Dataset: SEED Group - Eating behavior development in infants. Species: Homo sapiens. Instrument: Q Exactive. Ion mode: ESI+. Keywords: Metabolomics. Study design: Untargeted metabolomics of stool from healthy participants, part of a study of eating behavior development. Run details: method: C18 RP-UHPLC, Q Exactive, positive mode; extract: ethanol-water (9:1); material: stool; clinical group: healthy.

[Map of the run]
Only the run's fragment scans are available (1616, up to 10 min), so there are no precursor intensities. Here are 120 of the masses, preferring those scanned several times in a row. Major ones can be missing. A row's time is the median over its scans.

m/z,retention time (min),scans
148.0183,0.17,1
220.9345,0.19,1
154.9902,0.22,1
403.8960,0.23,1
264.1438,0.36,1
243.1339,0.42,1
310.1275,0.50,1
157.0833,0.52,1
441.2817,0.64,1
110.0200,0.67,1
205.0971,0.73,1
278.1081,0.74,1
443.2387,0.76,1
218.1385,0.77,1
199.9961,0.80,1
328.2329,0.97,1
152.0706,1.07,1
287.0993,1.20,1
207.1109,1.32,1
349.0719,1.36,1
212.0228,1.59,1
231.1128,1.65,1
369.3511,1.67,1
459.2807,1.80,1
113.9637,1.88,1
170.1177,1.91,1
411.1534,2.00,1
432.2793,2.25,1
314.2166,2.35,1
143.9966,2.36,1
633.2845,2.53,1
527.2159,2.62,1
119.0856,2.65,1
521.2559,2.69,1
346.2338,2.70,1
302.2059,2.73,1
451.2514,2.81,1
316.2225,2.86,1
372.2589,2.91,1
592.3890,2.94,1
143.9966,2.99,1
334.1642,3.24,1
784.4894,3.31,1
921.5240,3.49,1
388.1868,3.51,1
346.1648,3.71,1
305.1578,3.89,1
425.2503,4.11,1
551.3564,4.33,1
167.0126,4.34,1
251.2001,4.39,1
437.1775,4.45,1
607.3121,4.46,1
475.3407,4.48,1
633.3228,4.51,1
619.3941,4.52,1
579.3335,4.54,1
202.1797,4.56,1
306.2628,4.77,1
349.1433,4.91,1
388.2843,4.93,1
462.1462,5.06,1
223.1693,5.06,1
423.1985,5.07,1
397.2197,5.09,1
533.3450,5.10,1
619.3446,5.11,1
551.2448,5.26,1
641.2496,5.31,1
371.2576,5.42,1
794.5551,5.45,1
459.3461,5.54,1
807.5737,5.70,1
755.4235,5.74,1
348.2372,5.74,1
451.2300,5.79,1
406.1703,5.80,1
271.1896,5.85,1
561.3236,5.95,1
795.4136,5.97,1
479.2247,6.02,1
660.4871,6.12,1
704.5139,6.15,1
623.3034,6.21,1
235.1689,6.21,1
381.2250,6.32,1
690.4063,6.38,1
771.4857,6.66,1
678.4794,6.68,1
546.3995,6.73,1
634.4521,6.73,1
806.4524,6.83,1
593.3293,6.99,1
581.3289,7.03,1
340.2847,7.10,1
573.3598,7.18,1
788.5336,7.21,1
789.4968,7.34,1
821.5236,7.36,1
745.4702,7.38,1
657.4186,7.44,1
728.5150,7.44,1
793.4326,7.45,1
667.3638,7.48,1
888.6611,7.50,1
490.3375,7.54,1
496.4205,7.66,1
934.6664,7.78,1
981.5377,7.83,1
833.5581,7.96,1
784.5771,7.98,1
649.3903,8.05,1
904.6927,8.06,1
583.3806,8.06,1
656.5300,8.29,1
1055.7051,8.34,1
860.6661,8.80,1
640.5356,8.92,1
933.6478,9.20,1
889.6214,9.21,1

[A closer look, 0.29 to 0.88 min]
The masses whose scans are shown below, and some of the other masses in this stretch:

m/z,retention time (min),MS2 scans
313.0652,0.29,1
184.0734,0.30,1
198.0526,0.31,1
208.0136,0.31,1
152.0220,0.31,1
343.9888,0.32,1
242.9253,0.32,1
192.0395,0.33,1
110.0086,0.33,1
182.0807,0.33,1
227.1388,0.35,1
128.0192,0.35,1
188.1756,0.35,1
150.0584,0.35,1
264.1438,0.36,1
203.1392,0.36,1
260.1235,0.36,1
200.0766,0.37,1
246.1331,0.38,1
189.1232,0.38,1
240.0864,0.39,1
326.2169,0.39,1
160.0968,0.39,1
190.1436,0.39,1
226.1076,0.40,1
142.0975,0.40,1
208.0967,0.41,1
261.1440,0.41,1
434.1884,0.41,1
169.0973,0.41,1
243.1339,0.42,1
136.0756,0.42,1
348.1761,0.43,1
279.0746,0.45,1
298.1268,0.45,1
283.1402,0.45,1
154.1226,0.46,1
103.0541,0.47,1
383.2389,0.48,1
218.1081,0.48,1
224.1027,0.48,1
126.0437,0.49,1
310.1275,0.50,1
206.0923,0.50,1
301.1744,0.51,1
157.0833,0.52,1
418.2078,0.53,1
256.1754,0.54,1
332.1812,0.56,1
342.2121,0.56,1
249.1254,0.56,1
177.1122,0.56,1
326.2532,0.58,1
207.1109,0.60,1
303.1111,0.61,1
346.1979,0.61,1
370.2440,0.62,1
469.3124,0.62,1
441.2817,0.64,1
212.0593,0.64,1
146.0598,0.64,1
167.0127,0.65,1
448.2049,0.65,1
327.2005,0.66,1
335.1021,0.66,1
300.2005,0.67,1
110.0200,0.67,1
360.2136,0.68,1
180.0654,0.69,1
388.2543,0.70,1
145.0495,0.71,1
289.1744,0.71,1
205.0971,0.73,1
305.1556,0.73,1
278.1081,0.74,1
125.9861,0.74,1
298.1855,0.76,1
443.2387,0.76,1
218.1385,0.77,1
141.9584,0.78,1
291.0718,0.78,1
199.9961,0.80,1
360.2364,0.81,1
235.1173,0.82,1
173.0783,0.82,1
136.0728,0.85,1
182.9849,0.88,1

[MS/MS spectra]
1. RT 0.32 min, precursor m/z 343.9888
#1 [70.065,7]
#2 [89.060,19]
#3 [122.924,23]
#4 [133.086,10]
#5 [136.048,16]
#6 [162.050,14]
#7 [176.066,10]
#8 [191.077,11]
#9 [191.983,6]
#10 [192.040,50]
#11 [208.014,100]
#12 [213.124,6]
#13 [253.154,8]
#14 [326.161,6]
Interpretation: Low-mass fragments fit 89.060 C4H9O2+, 70.065 C4H8N+. Possible markers: 89.060 (polyethylene glycol unit).

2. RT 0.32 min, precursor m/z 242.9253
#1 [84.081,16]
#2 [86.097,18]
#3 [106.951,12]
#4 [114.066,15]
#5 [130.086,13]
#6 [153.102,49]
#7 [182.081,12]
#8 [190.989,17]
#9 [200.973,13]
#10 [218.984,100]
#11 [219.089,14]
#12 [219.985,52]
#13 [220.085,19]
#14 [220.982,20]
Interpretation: Reads as inorganic or metal-containing ion. A better scan would help confirm this.

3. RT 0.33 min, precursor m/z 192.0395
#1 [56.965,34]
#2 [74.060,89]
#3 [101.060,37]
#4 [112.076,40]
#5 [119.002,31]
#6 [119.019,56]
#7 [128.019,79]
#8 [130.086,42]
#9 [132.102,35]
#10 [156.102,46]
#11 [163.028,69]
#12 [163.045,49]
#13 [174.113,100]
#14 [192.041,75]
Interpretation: No annotation.

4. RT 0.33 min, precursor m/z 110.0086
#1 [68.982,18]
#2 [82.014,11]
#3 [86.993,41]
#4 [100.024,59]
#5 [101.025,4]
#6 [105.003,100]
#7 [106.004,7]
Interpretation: Probably not a sample metabolite as such: magnesium adduct ion, MgC3H4NO2+.

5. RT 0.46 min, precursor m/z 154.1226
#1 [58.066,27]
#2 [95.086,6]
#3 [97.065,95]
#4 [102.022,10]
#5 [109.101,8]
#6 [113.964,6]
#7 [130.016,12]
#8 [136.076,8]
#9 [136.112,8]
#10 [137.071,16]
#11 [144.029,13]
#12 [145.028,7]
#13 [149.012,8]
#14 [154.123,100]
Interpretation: Ion formula C9H16NO+; adduct and structure open. Possibly formed in the source.
Annotated peaks: 154.123 C9H16NO+ (precursor); 136.112 C9H14N+; 109.101 C8H13+; 97.065 C6H9O+; 95.086 C7H11+; 58.066 C3H8N+

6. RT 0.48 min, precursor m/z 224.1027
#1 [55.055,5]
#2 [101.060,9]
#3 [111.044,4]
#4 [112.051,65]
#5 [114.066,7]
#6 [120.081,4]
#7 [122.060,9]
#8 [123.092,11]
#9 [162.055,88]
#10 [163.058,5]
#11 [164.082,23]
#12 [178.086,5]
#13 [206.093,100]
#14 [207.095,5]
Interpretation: C10H14N3O3+; most likely C10H13N3O3 as [M+H]+. No structure assigned.
Annotated peaks: 206.093 C10H12N3O2+; 164.082 C8H10N3O+; 162.055 C9H8NO2+; 123.092 C7H11N2+; 122.060 C7H8NO+; 120.081 C8H10N+; 114.066 C4H8N3O+; 112.051 C4H6N3O+; 111.044 C6H7O2+; 101.060 C5H9O2+; 55.055 C4H7+

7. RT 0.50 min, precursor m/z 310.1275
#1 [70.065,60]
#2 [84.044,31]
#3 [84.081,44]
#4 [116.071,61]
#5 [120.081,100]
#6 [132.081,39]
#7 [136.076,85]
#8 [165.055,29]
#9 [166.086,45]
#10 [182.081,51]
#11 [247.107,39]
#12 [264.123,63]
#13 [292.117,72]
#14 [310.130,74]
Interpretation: Best ion formula, uncertain: C15H20NO6+.
Annotated peaks: 310.130 C15H20NO6+ (precursor); 292.117 C15H18NO5+; 264.123 C14H18NO4+; 182.081 C9H12NO3+; 166.086 C9H12NO2+; 165.055 C9H9O3+; 136.076 C8H10NO+; 132.081 C9H10N+; 120.081 C8H10N+; 116.071 C5H10NO2+; 84.081 C5H10N+; 84.044 C4H6NO+; 70.065 C4H8N+

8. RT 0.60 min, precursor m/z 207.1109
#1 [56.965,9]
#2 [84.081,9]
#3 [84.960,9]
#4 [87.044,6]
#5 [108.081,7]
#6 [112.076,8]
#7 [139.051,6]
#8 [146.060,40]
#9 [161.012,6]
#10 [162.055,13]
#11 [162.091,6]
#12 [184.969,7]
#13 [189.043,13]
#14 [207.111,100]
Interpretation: Best ion formula, uncertain: C9H16N2NaO2+. This ion alone may not settle the call.

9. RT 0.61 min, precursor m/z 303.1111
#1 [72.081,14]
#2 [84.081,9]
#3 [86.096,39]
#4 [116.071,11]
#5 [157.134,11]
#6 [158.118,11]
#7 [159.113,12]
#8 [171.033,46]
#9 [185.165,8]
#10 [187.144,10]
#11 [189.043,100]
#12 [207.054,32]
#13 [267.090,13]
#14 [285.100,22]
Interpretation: Precursor loses H2O to 285.100, 2 H2O to 267.090. Low-mass fragments fit 158.118 C8H16NO2+, 157.134 C8H17N2O+, 116.071 C5H10NO2+, 86.096 C5H12N+, 84.081 C5H10N+, 72.081 C4H10N+. Possible markers: 86.096 (leucine or isoleucine immonium).

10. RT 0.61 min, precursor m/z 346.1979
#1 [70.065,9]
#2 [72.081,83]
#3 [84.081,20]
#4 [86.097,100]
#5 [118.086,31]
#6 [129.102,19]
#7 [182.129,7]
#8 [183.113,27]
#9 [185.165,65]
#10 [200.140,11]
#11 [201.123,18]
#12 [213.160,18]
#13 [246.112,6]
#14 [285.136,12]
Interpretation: C15H28N3O6+; most likely C15H27N3O6 as [M+H]+. No structure assigned. Class: Polypeptides.
Structure candidates for C15H27N3O6 [M+H]+, most likely first: Val-Leu-Asp, CC(C)CC(NC(=O)C(N)C(C)C)C(=O)NC(CC(=O)O)C(=O)O, p=0.11; Val-Ile-Asp, CCC(C)C(NC(=O)C(N)C(C)C)C(=O)NC(CC(=O)O)C(=O)O, p=0.05; Leu-Val-Asp, CC(C)CC(N)C(=O)NC(C(=O)NC(CC(=O)O)C(=O)O)C(C)C, p=0.03; something else, p=0.81
Annotated peaks: 246.112 C14H16NO3+; 213.160 C11H21N2O2+; 201.123 C9H17N2O3+; 185.165 C10H21N2O+; 183.113 C9H15N2O2+; 182.129 C9H16N3O+; 129.102 C6H13N2O+; 118.086 C5H12NO2+; 86.097 C5H12N+; 84.081 C5H10N+; 72.081 C4H10N+; 70.065 C4H8N+

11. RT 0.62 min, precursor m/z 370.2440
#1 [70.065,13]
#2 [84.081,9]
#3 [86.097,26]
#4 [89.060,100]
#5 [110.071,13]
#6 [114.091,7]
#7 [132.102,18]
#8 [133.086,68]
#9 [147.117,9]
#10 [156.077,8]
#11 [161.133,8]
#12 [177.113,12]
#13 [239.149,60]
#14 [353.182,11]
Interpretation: Best ion formula, uncertain: C16H36NO8+. This ion alone may not settle the call.
Annotated peaks: 239.149 C10H23O6+; 177.113 C8H17O4+; 161.133 C12H17+; 147.117 C11H15+; 132.102 C6H14NO2+; 114.091 C6H12NO+; 89.060 C4H9O2+; 86.097 C5H12N+; 84.081 C5H10N+; 70.065 C4H8N+

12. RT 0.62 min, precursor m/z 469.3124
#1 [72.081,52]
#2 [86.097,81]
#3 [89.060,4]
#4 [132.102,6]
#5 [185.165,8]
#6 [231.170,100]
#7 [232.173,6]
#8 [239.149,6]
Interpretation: Low-mass fragments fit 132.102 C6H14NO2+, 86.097 C5H12N+, 72.081 C4H10N+. Possible markers: 86.097 (leucine or isoleucine immonium).

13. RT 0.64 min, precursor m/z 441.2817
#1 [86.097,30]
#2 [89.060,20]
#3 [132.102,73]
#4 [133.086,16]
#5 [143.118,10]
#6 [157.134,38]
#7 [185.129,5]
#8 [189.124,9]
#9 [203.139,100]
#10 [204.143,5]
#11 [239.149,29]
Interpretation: Low-mass fragments fit 157.134 C8H17N2O+, 143.118 C7H15N2O+, 132.102 C6H14NO2+, 89.060 C4H9O2+, 86.097 C5H12N+. Possible markers: 89.060 (polyethylene glycol unit), 86.097 (leucine or isoleucine immonium). Candidate ion formulas, none certain: C20H37N6O5+, score 0.19.

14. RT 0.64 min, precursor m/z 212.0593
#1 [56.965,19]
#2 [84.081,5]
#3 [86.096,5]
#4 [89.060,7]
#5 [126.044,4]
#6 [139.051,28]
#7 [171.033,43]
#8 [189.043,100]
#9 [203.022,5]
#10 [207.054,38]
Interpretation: Low-mass fragments fit 89.060 C4H9O2+, 86.096 C5H12N+, 84.081 C5H10N+.

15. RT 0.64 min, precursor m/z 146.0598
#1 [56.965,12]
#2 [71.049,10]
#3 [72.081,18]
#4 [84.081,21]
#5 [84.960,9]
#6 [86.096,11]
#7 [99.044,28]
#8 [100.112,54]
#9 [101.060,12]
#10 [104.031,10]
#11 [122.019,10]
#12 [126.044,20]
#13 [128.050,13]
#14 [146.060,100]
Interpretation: Best ion formula, uncertain: C9H8NO+. Much of the strong signal is not assigned to this ion.

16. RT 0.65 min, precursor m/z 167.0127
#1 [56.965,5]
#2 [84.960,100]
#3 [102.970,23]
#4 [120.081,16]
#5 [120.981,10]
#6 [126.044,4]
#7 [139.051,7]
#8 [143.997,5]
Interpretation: Probably not a sample metabolite as such: calcium adduct ion, CaC5H7N2O2+.

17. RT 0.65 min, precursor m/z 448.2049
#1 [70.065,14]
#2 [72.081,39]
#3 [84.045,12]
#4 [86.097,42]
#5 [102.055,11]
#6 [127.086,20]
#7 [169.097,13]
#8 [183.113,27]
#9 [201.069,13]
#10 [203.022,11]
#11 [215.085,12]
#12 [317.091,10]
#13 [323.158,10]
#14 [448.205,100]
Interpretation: Low-mass fragments fit 102.055 C4H8NO2+, 86.097 C5H12N+, 84.045 C4H6NO+, 72.081 C4H10N+, 70.065 C4H8N+. Possible markers: 86.097 (leucine or isoleucine immonium), 84.045 (glutamate or glutamine fragment), 70.065 (proline immonium). Candidate ion formulas, none certain: C20H31N3NaO7+, score 0.12.

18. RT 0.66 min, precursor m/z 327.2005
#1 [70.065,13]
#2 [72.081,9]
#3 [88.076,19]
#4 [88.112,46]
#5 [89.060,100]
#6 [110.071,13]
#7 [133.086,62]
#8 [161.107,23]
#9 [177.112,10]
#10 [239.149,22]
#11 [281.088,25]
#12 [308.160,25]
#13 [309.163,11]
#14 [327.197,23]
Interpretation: Low-mass fragments fit 89.060 C4H9O2+, 88.112 C5H14N+, 88.076 C4H10NO+, 72.081 C4H10N+, 70.065 C4H8N+. Possible markers: 89.060 (polyethylene glycol unit).

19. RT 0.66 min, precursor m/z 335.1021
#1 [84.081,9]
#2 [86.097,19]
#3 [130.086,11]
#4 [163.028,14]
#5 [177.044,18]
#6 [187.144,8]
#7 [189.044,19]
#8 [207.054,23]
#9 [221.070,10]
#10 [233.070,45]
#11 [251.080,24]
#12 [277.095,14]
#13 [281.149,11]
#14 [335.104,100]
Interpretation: Reads as metal adduct ion.

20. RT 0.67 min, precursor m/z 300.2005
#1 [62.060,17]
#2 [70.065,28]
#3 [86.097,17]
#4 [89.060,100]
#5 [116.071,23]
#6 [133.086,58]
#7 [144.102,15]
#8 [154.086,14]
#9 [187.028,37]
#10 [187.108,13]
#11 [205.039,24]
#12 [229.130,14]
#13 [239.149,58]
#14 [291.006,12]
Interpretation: Best ion formula, uncertain: C12H30NO7+. A better scan would help confirm this.
Structure candidates for C12H26O7 [M+NH4]+, most likely first: Hexaethylene glycol, OCCOCCOCCOCCOCCOCCO, p=0.27; COC(COCCOCCOCC(OC)OC)OC, p=0.03; something else, p=0.70
Annotated peaks: 239.149 C10H23O6+; 154.086 C8H12NO2+; 144.102 C7H14NO2+; 116.071 C5H10NO2+; 89.060 C4H9O2+; 86.097 C5H12N+; 70.065 C4H8N+; 62.060 C2H8NO+

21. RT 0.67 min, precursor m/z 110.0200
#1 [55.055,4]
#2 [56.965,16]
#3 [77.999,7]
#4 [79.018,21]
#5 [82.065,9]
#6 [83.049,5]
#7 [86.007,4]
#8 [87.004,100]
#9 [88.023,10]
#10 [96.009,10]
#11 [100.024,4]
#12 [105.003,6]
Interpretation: Reads as inorganic or metal-containing ion. A better scan would help confirm this.

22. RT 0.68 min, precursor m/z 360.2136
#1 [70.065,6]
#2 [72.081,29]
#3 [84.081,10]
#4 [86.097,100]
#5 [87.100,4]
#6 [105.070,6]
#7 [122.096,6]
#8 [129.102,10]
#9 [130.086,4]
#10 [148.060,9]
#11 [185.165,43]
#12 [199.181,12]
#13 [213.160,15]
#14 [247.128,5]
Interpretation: [M+H]+ of C16H29N3O6; a weak lead is Leu-Val-Glu, CC(C)CC(N)C(=O)NC(C(=O)NC(CCC(=O)O)C(=O)O)C(C)C or something close to it. Class: Polypeptides.
Structure candidates for C16H29N3O6 [M+H]+, most likely first: Leu-Val-Glu, CC(C)CC(N)C(=O)NC(C(=O)NC(CCC(=O)O)C(=O)O)C(C)C, p=0.08; Val-Leu-Glu, CC(C)CC(NC(=O)C(N)C(C)C)C(=O)NC(CCC(=O)O)C(=O)O, p=0.06; something else, p=0.86
Annotated peaks: 247.128 C10H19N2O5+; 213.160 C11H21N2O2+; 199.181 C11H23N2O+; 185.165 C10H21N2O+; 148.060 C5H10NO4+; 130.086 C6H12NO2+; 129.102 C6H13N2O+; 122.096 C8H12N+; 105.070 C8H9+; 86.097 C5H12N+; 84.081 C5H10N+; 72.081 C4H10N+; 70.065 C4H8N+

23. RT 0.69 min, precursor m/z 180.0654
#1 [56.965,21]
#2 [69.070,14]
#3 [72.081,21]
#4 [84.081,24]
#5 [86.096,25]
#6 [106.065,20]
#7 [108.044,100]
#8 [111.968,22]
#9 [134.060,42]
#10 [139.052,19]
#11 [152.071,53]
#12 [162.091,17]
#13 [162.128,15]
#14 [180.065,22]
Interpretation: Ion formula C9H10NO3+; adduct and structure open.
Structure candidates, most likely first: 2-[2-formyl-5-(hydroxymethyl)pyrrol-1-yl]propanoic acid, CC(C(=O)O)n1c(C=O)ccc1CO as [M+H-H2O]+ (in silico), p=0.08; CC1C(=O)OCc2ccc(C=O)n21 as [M+H]+, p=0.04; something else, p=0.88
Annotated peaks: 180.065 C9H10NO3+ (precursor); 152.071 C8H10NO2+; 134.060 C8H8NO+; 108.044 C6H6NO+; 106.065 C7H8N+

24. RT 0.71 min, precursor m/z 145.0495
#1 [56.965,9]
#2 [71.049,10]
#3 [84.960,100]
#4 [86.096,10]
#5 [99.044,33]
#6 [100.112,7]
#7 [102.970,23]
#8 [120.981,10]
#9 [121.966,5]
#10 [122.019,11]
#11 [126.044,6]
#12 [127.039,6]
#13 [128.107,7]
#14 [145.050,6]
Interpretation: Best ion formula, uncertain: C6H9O4+. Much of the strong signal is not assigned to this ion.

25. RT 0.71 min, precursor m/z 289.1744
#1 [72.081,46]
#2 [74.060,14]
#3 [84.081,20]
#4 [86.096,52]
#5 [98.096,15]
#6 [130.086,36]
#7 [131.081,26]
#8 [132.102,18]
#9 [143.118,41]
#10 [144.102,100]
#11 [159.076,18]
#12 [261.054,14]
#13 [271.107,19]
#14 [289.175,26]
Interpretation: C13H25N2O5+; most likely C13H24N2O5 as [M+H]+. No structure assigned.
Annotated peaks: 289.175 C13H25N2O5+ (precursor); 159.076 C6H11N2O3+; 144.102 C7H14NO2+; 143.118 C7H15N2O+; 132.102 C6H14NO2+; 131.081 C5H11N2O2+; 130.086 C6H12NO2+; 98.096 C6H12N+; 86.096 C5H12N+; 84.081 C5H10N+; 74.060 C3H8NO+; 72.081 C4H10N+

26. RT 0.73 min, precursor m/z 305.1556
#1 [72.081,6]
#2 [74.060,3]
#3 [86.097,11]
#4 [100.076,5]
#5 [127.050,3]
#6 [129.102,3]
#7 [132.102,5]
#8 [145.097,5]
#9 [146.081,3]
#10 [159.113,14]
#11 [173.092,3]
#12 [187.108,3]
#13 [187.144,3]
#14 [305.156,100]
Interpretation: Low-mass fragments fit 100.076 C5H10NO+, 86.097 C5H12N+, 74.060 C3H8NO+, 72.081 C4H10N+. Possible markers: 86.097 (leucine or isoleucine immonium).

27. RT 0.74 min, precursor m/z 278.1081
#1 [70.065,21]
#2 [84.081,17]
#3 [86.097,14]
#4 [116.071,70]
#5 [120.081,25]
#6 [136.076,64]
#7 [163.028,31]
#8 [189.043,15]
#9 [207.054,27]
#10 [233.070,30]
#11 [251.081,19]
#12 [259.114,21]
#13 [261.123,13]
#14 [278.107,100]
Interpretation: Low-mass fragments fit 70.065 C4H8N+. Possible markers: 70.065 (proline immonium).

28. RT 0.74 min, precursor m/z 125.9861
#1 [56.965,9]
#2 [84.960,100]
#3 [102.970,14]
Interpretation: Probably not a sample metabolite as such: calcium adduct ion, CaC3H4NO2+.

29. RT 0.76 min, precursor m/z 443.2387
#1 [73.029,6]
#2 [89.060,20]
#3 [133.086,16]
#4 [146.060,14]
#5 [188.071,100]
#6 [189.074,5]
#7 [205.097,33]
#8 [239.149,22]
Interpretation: Low-mass fragments fit 89.060 C4H9O2+, 73.029 C3H5O2+. Possible markers: 89.060 (polyethylene glycol unit).

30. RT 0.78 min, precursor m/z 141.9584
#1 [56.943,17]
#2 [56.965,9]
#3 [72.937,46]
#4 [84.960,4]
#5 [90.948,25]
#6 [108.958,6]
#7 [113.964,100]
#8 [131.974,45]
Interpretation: Reads as inorganic or metal-containing ion.

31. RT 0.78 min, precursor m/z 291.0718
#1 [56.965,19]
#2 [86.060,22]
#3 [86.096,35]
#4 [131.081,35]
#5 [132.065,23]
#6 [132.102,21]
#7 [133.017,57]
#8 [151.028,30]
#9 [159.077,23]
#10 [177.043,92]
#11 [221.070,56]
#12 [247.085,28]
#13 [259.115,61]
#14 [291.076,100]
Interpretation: Probably not a sample metabolite as such: calcium adduct ion, CaC8H20O7Na+.

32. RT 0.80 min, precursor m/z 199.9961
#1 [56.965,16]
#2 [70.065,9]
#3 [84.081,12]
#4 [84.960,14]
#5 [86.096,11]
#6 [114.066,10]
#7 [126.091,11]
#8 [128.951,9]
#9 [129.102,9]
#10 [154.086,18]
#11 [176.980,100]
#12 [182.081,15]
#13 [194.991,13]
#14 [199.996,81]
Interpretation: Probably not a sample metabolite as such: iron adduct ion, FeC2H9N4O2Na+.

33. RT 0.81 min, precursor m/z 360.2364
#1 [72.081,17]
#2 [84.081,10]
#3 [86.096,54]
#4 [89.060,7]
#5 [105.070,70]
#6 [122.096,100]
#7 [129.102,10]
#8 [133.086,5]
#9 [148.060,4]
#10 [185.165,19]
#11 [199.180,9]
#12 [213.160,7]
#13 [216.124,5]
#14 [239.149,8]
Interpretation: Best ion formula, uncertain: C18H34NO6+.
Annotated peaks: 239.149 C10H23O6+; 216.124 C10H18NO4+; 105.070 C8H9+; 89.060 C4H9O2+

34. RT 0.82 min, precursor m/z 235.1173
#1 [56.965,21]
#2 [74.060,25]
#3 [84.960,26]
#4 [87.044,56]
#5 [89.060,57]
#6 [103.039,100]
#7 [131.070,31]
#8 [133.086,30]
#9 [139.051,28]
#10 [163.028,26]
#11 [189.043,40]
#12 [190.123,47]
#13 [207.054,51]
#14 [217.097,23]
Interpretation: Precursor loses C6H10O4 to 89.060. Low-mass fragments fit 103.039 C4H7O3+, 89.060 C4H9O2+, 87.044 C4H7O2+, 74.060 C3H8NO+. Possible markers: 89.060 (polyethylene glycol unit).

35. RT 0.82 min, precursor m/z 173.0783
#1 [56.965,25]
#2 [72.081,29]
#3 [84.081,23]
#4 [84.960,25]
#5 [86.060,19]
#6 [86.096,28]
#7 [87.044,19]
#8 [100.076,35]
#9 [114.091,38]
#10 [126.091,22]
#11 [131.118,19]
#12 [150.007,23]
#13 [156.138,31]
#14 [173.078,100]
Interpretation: No confident match or formula.

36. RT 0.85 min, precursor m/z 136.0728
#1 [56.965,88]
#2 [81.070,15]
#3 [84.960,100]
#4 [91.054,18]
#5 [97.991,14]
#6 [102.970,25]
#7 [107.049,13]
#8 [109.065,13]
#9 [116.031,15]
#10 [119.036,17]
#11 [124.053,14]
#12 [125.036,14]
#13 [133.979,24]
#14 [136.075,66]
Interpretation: Best ion formula, uncertain: C6H11NNaO+. This ion alone may not settle the call. Much of the strong signal is not assigned to this ion.

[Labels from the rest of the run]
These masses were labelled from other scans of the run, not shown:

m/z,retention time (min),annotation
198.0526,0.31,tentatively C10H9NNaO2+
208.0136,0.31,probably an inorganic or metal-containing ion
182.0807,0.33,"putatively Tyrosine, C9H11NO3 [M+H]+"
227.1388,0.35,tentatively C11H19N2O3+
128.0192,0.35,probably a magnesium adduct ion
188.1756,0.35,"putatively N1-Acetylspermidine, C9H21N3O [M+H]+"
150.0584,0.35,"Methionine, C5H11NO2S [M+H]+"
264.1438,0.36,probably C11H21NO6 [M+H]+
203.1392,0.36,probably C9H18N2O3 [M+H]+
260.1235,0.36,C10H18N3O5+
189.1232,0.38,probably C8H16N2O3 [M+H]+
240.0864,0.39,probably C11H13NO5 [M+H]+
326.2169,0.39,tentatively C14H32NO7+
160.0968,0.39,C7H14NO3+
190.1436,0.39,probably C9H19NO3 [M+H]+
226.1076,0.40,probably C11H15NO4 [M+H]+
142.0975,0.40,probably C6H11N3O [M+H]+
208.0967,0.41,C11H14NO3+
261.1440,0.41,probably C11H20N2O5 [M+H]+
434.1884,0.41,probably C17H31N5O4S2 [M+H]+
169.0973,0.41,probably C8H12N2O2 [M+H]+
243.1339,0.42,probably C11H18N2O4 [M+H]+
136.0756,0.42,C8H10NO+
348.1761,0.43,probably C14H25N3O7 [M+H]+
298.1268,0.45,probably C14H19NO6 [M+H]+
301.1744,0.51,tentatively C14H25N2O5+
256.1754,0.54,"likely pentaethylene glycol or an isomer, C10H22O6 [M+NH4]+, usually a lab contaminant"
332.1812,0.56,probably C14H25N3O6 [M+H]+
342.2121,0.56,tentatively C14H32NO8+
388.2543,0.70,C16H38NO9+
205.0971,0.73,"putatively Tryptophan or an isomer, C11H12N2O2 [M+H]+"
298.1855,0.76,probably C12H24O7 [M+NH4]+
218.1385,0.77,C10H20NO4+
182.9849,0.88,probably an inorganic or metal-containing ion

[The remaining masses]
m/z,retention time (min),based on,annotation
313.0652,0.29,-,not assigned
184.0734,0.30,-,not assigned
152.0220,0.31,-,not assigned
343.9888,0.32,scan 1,not assigned
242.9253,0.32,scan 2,probably an inorganic or metal-containing ion
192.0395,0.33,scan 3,not assigned
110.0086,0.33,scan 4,probably a magnesium adduct ion
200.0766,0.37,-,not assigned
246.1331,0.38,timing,probably [M+H-H2O]+ of the molecule that gives 264.1438 (C11H21NO6)
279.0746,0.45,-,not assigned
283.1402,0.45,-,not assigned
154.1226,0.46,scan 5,C9H16NO+
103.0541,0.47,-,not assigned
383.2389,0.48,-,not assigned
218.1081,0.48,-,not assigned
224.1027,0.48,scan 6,probably C10H13N3O3 [M+H]+
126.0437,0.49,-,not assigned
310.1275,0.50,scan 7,tentatively C15H20NO6+
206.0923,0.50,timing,probably [M+H-H2O]+ of the molecule that gives 224.1027 (C10H13N3O3)
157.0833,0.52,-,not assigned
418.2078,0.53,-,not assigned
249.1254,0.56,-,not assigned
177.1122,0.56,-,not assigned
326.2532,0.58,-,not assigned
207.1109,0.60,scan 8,tentatively C9H16N2NaO2+
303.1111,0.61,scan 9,not assigned
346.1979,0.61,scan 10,probably C15H27N3O6 [M+H]+
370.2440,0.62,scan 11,tentatively C16H36NO8+
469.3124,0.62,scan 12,not assigned
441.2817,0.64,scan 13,not assigned
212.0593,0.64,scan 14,not assigned
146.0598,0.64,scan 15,tentatively C9H8NO+ (the spectrum may be mixed)
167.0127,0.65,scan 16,probably a calcium adduct ion
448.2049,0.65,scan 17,not assigned
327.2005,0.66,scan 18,not assigned
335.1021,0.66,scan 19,probably a metal adduct ion
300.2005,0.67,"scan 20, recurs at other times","tentatively C12H30NO7+ (perhaps background, or a peak's tail)"
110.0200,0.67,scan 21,probably an inorganic or metal-containing ion
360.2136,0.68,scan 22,"tentatively Leu-Val-Glu or an isomer, C16H29N3O6 [M+H]+"
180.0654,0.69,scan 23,C9H10NO3+
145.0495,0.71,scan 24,tentatively C6H9O4+ (the spectrum may be mixed)
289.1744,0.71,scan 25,probably C13H24N2O5 [M+H]+
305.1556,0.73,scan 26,not assigned
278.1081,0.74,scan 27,not assigned
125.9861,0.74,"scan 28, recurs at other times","probably a calcium adduct ion (perhaps background, or a peak's tail)"
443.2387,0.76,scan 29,not assigned
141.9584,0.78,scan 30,probably an inorganic or metal-containing ion
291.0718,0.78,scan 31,probably a calcium adduct ion
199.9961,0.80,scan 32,probably an iron adduct ion
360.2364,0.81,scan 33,tentatively C18H34NO6+
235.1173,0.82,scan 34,not assigned
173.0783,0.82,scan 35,not assigned
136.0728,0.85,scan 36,tentatively C6H11NNaO+ (the spectrum may be mixed)

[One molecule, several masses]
- At 0.36 min, 2 masses probably come from one molecule, C11H21NO6: 264.1438 [M+H]+ and 246.1331 [M+H-H2O]+.
- At 0.48 min, 2 masses probably come from one molecule, C10H13N3O3: 224.1027 [M+H]+ and 206.0923 [M+H-H2O]+.